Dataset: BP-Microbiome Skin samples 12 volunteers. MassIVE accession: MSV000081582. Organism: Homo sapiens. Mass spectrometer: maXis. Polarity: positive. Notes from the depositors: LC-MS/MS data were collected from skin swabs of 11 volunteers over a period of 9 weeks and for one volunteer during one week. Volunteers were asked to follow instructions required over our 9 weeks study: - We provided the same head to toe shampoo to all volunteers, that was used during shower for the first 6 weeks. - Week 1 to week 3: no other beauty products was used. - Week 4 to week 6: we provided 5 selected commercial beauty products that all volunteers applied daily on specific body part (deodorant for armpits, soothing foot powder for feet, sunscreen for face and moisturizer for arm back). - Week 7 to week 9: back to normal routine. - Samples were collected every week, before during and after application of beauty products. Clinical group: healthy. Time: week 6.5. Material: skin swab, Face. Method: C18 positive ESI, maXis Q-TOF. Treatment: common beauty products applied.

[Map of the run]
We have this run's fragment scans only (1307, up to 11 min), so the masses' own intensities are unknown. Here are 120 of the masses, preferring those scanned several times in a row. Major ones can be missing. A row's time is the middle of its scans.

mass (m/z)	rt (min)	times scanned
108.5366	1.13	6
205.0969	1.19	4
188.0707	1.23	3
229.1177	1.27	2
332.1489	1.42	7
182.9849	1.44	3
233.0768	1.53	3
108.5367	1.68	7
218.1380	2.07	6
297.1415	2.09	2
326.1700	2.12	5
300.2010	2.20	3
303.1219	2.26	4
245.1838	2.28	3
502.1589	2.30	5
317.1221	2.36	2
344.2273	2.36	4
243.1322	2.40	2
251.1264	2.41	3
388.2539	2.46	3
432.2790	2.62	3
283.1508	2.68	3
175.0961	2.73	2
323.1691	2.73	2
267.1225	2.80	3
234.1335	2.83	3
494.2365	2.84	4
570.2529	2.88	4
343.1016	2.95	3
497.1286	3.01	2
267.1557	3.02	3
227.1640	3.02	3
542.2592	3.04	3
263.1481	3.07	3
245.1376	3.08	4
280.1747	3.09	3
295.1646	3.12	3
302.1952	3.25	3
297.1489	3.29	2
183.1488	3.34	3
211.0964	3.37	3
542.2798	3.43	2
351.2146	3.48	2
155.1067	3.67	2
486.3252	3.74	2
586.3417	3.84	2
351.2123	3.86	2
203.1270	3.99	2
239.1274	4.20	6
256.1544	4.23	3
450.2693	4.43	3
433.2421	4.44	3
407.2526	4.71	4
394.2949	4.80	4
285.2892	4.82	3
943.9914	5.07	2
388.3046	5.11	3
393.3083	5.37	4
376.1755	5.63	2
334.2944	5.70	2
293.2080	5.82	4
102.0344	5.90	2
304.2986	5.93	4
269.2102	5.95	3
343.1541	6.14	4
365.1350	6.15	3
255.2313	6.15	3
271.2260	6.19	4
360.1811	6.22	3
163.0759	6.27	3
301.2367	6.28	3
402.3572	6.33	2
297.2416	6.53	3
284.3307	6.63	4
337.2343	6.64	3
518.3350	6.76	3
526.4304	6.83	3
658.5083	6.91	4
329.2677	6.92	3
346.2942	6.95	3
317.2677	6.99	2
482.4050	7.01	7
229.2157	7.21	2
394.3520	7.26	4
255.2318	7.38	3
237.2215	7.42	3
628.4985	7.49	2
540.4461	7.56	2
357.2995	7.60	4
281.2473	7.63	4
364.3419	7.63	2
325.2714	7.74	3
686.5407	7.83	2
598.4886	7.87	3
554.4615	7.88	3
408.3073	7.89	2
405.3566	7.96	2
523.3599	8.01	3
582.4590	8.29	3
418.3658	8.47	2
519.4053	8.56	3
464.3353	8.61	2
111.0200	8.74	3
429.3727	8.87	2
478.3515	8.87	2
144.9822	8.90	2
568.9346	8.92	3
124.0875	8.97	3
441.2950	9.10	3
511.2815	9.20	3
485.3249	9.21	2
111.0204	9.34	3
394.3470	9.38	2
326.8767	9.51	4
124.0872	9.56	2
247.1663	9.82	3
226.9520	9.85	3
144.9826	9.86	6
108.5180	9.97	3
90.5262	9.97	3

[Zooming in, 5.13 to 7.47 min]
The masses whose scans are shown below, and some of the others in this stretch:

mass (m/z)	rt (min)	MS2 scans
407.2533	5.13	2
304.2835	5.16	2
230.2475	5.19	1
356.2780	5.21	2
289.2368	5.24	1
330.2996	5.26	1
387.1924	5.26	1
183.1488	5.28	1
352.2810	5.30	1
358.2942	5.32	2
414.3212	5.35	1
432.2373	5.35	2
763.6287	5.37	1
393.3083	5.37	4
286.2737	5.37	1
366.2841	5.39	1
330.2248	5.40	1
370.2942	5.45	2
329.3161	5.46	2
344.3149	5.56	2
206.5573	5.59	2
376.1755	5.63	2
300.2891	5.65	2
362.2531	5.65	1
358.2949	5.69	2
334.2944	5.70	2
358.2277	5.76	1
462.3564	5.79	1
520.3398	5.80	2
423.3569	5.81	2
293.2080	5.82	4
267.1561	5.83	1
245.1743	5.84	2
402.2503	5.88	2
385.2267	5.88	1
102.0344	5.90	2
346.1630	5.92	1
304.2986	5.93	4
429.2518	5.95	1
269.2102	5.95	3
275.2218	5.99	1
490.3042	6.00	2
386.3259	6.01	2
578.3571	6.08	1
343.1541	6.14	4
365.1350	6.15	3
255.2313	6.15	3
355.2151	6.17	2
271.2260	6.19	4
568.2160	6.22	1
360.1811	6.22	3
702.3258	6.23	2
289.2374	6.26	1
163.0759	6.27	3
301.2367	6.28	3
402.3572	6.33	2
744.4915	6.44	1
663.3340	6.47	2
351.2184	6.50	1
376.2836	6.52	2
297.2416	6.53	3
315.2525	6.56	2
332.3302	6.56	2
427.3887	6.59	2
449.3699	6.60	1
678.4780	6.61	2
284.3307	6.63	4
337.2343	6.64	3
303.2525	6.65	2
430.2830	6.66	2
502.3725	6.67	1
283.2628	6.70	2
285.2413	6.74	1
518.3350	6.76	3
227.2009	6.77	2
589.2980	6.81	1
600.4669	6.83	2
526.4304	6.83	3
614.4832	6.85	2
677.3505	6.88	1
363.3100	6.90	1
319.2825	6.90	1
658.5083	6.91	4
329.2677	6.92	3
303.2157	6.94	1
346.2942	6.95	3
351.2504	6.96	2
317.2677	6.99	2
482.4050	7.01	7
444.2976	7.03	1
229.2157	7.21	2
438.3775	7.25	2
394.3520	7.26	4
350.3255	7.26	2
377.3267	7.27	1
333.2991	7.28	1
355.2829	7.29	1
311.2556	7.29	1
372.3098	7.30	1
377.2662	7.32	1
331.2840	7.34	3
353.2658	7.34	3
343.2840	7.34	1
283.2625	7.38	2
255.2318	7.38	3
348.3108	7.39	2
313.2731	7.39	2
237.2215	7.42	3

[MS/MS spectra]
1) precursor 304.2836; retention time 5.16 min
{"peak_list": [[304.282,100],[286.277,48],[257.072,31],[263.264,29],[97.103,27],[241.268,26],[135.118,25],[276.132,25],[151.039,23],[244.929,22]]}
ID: Tentative composition C17H38NO3+. This scan alone may not settle the call.

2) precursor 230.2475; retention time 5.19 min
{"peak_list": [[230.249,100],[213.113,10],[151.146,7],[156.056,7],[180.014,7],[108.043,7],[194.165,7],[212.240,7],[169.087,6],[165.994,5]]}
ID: Tentative composition C14H32NO+. This scan alone may not settle the call.

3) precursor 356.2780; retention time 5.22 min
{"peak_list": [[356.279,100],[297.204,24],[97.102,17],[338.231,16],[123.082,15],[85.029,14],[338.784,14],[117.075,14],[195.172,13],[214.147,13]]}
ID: Composition C20H38NO4+; not identified further. This scan alone may not settle the call.

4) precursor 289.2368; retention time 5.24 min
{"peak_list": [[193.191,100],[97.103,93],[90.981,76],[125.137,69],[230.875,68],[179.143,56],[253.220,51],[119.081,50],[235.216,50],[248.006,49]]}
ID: Low-mass fragments fit 97.103 C7H13+. Formula: undetermined. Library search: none.

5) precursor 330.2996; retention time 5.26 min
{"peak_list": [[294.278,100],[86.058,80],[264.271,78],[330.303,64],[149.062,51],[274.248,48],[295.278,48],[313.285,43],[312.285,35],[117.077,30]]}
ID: Tentative composition C19H40NO3+. Some main peaks are unassigned, so the spectrum may be mixed.

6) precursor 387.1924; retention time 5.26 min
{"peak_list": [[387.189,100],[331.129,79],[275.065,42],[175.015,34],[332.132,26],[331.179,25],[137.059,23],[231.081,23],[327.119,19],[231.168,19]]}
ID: [M+H]+ of C21H26N2O5; best candidate, uncertain: C#CCCCCC(=O)NC(=O)CC(NC(=O)CCc1ccc(C)cc1)C(=O)O. This scan alone may not settle the call.
Peak formulas, by exact mass: m/z 387.189 C21H27N2O5+ (precursor); m/z 331.129 C17H19N2O5+ (C4H8 lost); m/z 275.065 C13H11N2O5+; m/z 137.059 C8H9O2+
Ranked candidates for C21H26N2O5 [M+H]+: 65% C#CCCCCC(=O)NC(=O)CC(NC(=O)CCc1ccc(C)cc1)C(=O)O; 35% something else

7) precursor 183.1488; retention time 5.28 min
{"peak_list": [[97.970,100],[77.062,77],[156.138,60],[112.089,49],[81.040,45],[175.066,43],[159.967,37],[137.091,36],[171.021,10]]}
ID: Tentative composition C10H19N2O+. This scan alone may not settle the call. Some main peaks are unassigned, so the spectrum may be mixed.

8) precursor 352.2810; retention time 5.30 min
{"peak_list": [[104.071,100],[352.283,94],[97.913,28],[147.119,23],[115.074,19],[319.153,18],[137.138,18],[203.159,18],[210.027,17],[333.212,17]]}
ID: Tentative composition C19H39NNaO3+. This ion alone may not settle the call.

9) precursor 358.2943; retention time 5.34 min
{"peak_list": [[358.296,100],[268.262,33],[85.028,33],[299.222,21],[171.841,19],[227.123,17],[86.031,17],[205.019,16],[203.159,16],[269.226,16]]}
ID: Tentative composition C20H40NO4+. This scan alone may not settle the call.

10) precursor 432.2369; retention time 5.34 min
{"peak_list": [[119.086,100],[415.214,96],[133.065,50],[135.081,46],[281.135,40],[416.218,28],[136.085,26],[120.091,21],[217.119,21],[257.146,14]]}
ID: Composition C24H34NO6+; not identified further. This scan alone may not settle the call.
Peak formulas, by exact mass: m/z 415.214 C24H31O6+ (NH3 lost); m/z 135.081 C9H11O+; m/z 133.065 C9H9O+; m/z 119.086 C9H11+

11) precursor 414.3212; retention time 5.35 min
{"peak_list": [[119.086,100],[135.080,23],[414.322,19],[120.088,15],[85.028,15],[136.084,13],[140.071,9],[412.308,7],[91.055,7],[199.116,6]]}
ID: Low-mass fragments fit 119.086 C9H11+, 91.055 C7H7+. Formula: undetermined. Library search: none.

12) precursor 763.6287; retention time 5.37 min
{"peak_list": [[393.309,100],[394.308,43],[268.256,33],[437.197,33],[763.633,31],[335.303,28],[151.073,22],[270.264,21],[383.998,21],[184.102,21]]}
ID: Tentative composition C42H84N4NaO6+. This scan alone may not settle the call.

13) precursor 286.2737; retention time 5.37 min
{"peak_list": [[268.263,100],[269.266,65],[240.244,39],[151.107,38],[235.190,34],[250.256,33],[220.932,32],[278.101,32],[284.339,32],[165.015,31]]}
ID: Composition C17H36NO2+; not identified further. Some main peaks are unassigned, so the spectrum may be mixed.

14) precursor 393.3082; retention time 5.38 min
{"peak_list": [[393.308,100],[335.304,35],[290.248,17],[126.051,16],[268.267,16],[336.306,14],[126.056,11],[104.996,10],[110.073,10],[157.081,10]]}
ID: Tentative composition C21H42N2NaO3+. This ion alone may not settle the call.

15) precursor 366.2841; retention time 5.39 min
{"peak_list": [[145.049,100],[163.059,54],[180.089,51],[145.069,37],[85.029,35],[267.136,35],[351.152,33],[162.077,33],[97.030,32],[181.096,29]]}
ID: Tentative composition C18H40NO6+.

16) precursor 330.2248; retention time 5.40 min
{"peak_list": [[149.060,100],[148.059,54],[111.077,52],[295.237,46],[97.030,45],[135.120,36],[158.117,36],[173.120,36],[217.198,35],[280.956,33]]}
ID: Composition C17H32NO5+; not identified further. This scan alone may not settle the call. Some main peaks are unassigned, so the spectrum may be mixed.

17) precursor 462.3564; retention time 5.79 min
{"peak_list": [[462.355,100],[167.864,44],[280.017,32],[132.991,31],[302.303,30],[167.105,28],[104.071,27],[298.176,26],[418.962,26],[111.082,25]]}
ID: Low-mass fragments fit 104.071 C4H10NO2+. Formula: undetermined. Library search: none.

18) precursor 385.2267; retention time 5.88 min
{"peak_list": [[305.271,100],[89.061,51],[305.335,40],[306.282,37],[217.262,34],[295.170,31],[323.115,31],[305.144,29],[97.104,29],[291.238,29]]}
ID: Composition C17H37O7S+; not identified further. This scan alone may not settle the call. Some main peaks are unassigned, so the spectrum may be mixed.

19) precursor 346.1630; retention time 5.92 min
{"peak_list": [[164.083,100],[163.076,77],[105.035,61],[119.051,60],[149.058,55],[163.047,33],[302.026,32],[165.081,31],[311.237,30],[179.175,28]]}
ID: Tentative composition C19H24NO5+. This scan alone may not settle the call. Some main peaks are unassigned, so the spectrum may be mixed.

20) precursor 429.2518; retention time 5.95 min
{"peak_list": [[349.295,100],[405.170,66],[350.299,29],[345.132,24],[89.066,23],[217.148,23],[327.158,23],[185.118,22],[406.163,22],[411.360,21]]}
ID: Composition C19H41O8S+; not identified further. This scan alone may not settle the call. Some main peaks are unassigned, so the spectrum may be mixed.

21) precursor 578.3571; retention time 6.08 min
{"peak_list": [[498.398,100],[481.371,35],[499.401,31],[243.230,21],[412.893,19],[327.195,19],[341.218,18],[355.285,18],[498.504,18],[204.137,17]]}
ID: Tentative composition C25H56NO11S+. This scan alone may not settle the call.

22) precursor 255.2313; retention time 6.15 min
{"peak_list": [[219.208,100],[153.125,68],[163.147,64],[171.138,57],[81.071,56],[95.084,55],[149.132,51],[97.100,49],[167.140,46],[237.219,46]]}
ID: Composition C16H31O2+; not identified further.
Peak formulas, by exact mass: m/z 237.219 C16H29O+ (H2O lost); m/z 219.208 C16H27+ (2 H2O lost); m/z 171.138 C10H19O2+ (C6H12 lost); m/z 97.100 C7H13+; m/z 95.084 C7H11+; m/z 81.071 C6H9+

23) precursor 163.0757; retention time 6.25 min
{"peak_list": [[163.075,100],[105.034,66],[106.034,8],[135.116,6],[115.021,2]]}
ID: Composition C10H11O2+; not identified further. May be an in-source fragment.
Peak formulas, by exact mass: m/z 163.075 C10H11O2+ (precursor); m/z 105.034 C7H5O+ (C3H6O lost)

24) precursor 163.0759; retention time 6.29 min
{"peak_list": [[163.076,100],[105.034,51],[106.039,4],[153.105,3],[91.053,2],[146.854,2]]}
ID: Composition C10H11O2+; not identified further. May be an in-source fragment.
Peak formulas, by exact mass: m/z 163.076 C10H11O2+ (precursor); m/z 105.034 C7H5O+ (C3H6O lost); m/z 91.053 C7H7+ (C3H4O2 lost)

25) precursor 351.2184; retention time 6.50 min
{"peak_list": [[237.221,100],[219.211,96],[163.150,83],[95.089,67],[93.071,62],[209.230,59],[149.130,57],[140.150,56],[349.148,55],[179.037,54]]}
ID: Tentative composition C20H31O5+. This scan alone may not settle the call. Some main peaks are unassigned, so the spectrum may be mixed.

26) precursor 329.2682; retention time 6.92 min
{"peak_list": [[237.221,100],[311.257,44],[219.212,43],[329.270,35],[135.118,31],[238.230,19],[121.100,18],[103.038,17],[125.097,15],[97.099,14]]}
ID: Composition C19H37O4+; not identified further.
Peak formulas, by exact mass: m/z 329.270 C19H37O4+ (precursor); m/z 311.257 C19H35O3+ (H2O lost); m/z 237.221 C16H29O+ (C3H8O3 lost); m/z 219.212 C16H27+; m/z 135.118 C10H15+; m/z 125.097 C8H13O+; m/z 121.100 C9H13+; m/z 103.038 C4H7O3+

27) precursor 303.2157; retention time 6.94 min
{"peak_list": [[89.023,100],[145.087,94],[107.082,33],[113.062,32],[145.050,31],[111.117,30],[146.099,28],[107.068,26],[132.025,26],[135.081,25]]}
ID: Low-mass fragments fit 111.117 C8H15+, 89.023 C3H5O3+. Formula: undetermined. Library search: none.

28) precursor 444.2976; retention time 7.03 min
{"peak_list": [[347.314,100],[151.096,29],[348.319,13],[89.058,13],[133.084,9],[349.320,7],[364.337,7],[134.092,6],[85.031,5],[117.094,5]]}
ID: C20H46NO7S+; most likely C20H42O7S as [M+NH4]+. No structure assigned.
Peak formulas, by exact mass: m/z 347.314 C20H43O4+ (H3NO3S lost); m/z 151.096 C6H15O4+; m/z 89.058 C4H9O2+
Ranked candidates for C20H42O7S [M+NH4]+: 50% 2-[2-(2-tetradecoxyethoxy)ethoxy]ethyl hydrogen sulfate, CCCCCCCCCCCCCCOCCOCCOCCOS(=O)(=O)O; 50% something else

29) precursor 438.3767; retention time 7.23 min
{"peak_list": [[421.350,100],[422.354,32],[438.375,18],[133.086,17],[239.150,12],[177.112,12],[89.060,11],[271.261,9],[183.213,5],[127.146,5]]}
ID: C23H52NO6+; most likely C23H48O6 as [M+NH4]+. No structure assigned.
Peak formulas, by exact mass: m/z 438.375 C23H52NO6+ (precursor); m/z 421.350 C23H49O6+ (NH3 lost); m/z 239.150 C10H23O6+
Ranked candidates for C23H48O6 [M+NH4]+: 37% 2-[2-[2-[2-(2-tridecoxyethoxy)ethoxy]ethoxy]ethoxy]ethanol, CCCCCCCCCCCCCOCCOCCOCCOCCOCCO; 3% CCCCCCCCCCC(C)COCCOCCOCCOCCOCCO (in silico); 60% something else

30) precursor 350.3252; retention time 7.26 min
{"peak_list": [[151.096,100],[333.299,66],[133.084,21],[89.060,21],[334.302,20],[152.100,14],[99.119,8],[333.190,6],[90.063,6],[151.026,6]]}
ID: C19H44NO4+; most likely C19H40O4 as [M+NH4]+. No structure assigned.
Peak formulas, by exact mass: m/z 333.299 C19H41O4+ (NH3 lost); m/z 151.096 C6H15O4+
Ranked candidates for C19H40O4 [M+NH4]+: 50% 2-[2-(2-tridecoxyethoxy)ethoxy]ethanol, CCCCCCCCCCCCCOCCOCCOCCO; 50% something else

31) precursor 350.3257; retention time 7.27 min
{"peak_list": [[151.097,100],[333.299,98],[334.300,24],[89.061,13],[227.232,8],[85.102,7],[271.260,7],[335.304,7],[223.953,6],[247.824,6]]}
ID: C19H44NO4+; most likely C19H40O4 as [M+NH4]+. No structure assigned.
Peak formulas, by exact mass: m/z 333.299 C19H41O4+ (NH3 lost); m/z 151.097 C6H15O4+; m/z 85.102 C6H13+
Ranked candidates for C19H40O4 [M+NH4]+: 50% 2-[2-(2-tridecoxyethoxy)ethoxy]ethanol, CCCCCCCCCCCCCOCCOCCOCCO; 8% 2-[2-[2-(11-methyldodecoxy)ethoxy]ethoxy]ethanol, CC(C)CCCCCCCCCCOCCOCCOCCO; 42% something else

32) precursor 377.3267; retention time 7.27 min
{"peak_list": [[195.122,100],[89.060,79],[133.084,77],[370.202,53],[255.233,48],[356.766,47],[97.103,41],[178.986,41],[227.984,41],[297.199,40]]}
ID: Composition C21H45O5+; not identified further. This scan alone may not settle the call. Some main peaks are unassigned, so the spectrum may be mixed.

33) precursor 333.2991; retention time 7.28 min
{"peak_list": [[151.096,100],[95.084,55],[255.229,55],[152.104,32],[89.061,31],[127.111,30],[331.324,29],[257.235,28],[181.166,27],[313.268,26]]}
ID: Elutes with scan 30, and the two masses fit one molecule, C19H40O4, as [M+NH4]+ there and [M+H]+ here. So this ion is probably C19H41O4+.

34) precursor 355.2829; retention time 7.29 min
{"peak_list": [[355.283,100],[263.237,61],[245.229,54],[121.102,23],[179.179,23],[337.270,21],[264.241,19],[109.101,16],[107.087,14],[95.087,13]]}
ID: Comes out with scan 30, and together they fit one molecule, C19H40O4, as [M+NH4]+ there and [M+Na]+ here. The ion is then C19H40NaO4+.

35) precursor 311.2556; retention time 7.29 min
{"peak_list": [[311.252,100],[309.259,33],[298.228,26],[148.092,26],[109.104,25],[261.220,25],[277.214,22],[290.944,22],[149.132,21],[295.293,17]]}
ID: Composition C17H36NaO3+; not identified further. This ion alone may not settle the call.

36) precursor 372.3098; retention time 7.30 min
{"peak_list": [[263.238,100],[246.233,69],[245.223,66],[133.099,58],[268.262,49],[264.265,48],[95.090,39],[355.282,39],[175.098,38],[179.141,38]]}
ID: Composition C19H43NNaO4+; not identified further. This ion alone may not settle the call.
Peak formulas, by exact mass: m/z 355.282 C19H40NaO4+ (NH3 lost); m/z 268.262 C17H34NO+; m/z 264.265 C16H35NNa+; m/z 263.238 C18H31O+

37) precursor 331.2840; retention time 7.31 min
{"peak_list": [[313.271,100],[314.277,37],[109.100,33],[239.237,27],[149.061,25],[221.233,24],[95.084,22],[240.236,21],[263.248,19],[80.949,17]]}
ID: Composition C19H39O4+; not identified further. Some main peaks are unassigned, so the spectrum may be mixed.

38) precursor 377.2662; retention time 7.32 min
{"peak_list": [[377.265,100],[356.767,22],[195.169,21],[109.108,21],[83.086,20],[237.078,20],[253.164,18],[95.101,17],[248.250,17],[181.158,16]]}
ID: Tentative composition C21H38NaO4+. This ion alone may not settle the call.

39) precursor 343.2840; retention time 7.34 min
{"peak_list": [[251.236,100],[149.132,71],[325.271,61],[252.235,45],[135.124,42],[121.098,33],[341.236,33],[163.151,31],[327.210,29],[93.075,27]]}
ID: Composition C20H39O4+; not identified further. Some main peaks are unassigned, so the spectrum may be mixed.

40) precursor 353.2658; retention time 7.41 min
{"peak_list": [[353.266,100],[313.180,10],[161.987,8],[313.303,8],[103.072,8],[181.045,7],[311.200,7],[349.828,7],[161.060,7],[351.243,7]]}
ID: Composition C19H38NaO4+; not identified further. This ion alone may not settle the call.

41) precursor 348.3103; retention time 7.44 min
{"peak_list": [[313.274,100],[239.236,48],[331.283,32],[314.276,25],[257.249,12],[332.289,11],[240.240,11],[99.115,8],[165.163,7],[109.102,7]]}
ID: C19H38O4, [M+NH4]+: MG 16:0 or an isomer (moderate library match).
Peak formulas, by exact mass: m/z 331.283 C19H39O4+ (NH3 lost); m/z 313.274 C19H37O3+ (H2O + NH3 lost); m/z 257.249 C16H33O2+ (C3H9NO2 lost); m/z 239.236 C16H31O+; m/z 165.163 C12H21+; m/z 109.102 C8H13+

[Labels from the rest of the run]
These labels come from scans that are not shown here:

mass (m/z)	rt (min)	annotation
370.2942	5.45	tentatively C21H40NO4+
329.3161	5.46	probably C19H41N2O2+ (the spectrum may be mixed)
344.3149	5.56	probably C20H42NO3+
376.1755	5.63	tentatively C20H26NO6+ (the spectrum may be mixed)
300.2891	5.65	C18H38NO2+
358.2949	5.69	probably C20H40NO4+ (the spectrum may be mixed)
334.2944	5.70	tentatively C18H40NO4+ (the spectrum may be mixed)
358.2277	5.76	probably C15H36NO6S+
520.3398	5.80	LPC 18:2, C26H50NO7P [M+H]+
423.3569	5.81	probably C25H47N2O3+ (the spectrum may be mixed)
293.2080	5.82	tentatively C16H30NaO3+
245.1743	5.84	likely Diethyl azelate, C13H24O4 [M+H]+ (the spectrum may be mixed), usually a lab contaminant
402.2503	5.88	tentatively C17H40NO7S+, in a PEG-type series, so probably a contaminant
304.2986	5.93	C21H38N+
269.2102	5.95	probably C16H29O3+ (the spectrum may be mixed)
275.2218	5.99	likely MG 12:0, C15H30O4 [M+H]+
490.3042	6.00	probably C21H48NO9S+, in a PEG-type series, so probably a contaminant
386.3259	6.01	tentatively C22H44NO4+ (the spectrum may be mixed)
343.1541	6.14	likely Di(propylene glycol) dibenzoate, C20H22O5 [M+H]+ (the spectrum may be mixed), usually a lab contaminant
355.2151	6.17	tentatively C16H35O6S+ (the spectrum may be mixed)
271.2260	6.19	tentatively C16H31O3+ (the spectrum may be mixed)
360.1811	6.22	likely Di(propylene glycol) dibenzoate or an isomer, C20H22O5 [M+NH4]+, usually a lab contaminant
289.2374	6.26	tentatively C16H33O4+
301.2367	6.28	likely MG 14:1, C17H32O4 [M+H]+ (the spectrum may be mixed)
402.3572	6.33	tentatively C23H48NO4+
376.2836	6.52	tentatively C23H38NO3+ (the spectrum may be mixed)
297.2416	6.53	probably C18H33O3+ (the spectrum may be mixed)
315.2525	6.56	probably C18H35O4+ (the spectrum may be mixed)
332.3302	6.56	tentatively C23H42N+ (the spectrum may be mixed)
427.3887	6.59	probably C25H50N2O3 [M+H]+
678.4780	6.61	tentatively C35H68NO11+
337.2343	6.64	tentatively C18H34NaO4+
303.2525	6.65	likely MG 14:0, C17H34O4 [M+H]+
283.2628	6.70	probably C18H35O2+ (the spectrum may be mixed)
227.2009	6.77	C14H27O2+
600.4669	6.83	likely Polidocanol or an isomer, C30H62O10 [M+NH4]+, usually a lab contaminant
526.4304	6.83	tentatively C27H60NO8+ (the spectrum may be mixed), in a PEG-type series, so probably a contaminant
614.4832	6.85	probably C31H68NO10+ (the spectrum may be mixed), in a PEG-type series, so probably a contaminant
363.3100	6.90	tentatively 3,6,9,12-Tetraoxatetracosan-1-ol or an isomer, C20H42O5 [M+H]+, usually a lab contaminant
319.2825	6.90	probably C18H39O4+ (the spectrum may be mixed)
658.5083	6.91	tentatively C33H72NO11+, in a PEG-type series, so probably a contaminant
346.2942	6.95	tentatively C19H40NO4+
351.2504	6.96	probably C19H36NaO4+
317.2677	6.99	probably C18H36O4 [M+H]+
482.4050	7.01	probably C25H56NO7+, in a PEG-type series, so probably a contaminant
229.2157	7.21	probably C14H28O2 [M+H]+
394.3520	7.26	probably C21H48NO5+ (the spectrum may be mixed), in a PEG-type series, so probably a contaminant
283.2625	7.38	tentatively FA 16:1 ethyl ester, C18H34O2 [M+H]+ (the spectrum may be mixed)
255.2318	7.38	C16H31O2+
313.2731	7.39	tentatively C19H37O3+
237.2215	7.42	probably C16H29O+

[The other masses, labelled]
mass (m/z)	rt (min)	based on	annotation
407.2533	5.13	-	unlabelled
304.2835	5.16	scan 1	tentatively C17H38NO3+
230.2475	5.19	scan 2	tentatively C14H32NO+
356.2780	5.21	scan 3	probably C20H38NO4+
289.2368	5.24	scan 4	unlabelled
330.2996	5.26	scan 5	tentatively C19H40NO3+ (the spectrum may be mixed)
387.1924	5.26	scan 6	tentatively C#CCCCCC(=O)NC(=O)CC(NC(=O)CCc1ccc(C)cc1)C(=O)O, C21H26N2O5 [M+H]+
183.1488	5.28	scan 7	tentatively C10H19N2O+ (the spectrum may be mixed)
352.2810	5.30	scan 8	tentatively C19H39NNaO3+
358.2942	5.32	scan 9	tentatively C20H40NO4+
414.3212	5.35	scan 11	unlabelled
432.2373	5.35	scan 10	probably C24H34NO6+
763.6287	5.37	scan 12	tentatively C42H84N4NaO6+
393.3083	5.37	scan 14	tentatively C21H42N2NaO3+
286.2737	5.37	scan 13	probably C17H36NO2+ (the spectrum may be mixed)
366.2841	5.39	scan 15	tentatively C18H40NO6+
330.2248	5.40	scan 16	probably C17H32NO5+ (the spectrum may be mixed)
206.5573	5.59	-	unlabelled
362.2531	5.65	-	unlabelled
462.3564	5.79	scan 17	unlabelled
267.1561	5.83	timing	probably [M+Na]+ of the molecule that gives 245.1743 (likely Diethyl azelate), usually a lab contaminant
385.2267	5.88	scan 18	probably C17H37O7S+ (the spectrum may be mixed)
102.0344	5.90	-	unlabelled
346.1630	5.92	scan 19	tentatively C19H24NO5+ (the spectrum may be mixed)
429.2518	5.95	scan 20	probably C19H41O8S+ (the spectrum may be mixed)
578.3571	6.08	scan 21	tentatively C25H56NO11S+, in a PEG-type series, so probably a contaminant
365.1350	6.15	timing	probably [M+Na]+ of the molecule that gives 343.1541 (likely Di(propylene glycol) dibenzoate), usually a lab contaminant
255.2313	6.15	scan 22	C16H31O2+
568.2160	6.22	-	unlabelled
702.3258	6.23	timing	probably [2M+NH4]+ of the molecule that gives 360.1811 (likely Di(propylene glycol) dibenzoate or an isomer), usually a lab contaminant
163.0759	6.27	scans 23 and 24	C10H11O2+
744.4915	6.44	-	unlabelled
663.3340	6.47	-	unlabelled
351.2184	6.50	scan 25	tentatively C20H31O5+ (the spectrum may be mixed)
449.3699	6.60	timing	probably [M+Na]+ of the molecule that gives 427.3887 (C25H50N2O3)
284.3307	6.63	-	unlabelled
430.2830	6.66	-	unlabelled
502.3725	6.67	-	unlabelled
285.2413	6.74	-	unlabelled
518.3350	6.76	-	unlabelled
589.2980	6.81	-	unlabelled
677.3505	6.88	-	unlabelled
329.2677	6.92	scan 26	C19H37O4+
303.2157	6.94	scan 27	unlabelled
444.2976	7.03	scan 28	probably C20H42O7S [M+NH4]+, in a PEG-type series, so probably a contaminant
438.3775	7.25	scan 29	probably C23H48O6 [M+NH4]+, in a PEG-type series, so probably a contaminant
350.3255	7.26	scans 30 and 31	probably C19H40O4 [M+NH4]+, in a PEG-type series, so probably a contaminant
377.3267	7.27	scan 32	probably C21H45O5+ (the spectrum may be mixed)
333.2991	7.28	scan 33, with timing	probably [M+H]+ of the molecule that gives 350.3255 (C19H40O4), in a PEG-type series, so probably a contaminant
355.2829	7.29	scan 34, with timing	probably [M+Na]+ of the molecule that gives 350.3255 (C19H40O4), in a PEG-type series, so probably a contaminant
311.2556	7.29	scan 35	probably C17H36NaO3+
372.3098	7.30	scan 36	probably C19H43NNaO4+
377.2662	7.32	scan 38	tentatively C21H38NaO4+
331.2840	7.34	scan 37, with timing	probably [M+H]+ of the molecule that gives 348.3108 (tentatively MG 16:0 or an isomer)
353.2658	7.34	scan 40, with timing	probably [M+Na]+ of the molecule that gives 348.3108 (tentatively MG 16:0 or an isomer)
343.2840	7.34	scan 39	probably C20H39O4+ (the spectrum may be mixed)
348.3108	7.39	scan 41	tentatively MG 16:0 or an isomer, C19H38O4 [M+NH4]+

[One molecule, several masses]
- At 5.84 min, 2 masses probably come from one molecule, likely Diethyl azelate (C13H24O4), usually a lab contaminant: 245.1743 [M+H]+ and 267.1561 [M+Na]+.
- At 6.14 min, 2 masses probably come from one molecule, likely Di(propylene glycol) dibenzoate (C20H22O5), usually a lab contaminant: 343.1541 [M+H]+ and 365.1350 [M+Na]+.
- At 6.22 min, 2 masses probably come from one molecule, likely Di(propylene glycol) dibenzoate or an isomer (C20H22O5), usually a lab contaminant: 360.1811 [M+NH4]+ and 702.3258 [2M+NH4]+.
- At 6.59 min, 2 masses probably come from one molecule, C25H50N2O3: 427.3887 [M+H]+ and 449.3699 [M+Na]+.
- At 7.26 min, 3 masses probably come from one molecule, C19H40O4, in a PEG-type series, so probably a contaminant: 350.3255 [M+NH4]+, 333.2991 [M+H]+ and 355.2829 [M+Na]+.
- At 7.39 min, 3 masses probably come from one molecule, tentatively MG 16:0 or an isomer (C19H38O4): 348.3108 [M+NH4]+, 331.2840 [M+H]+ and 353.2658 [M+Na]+.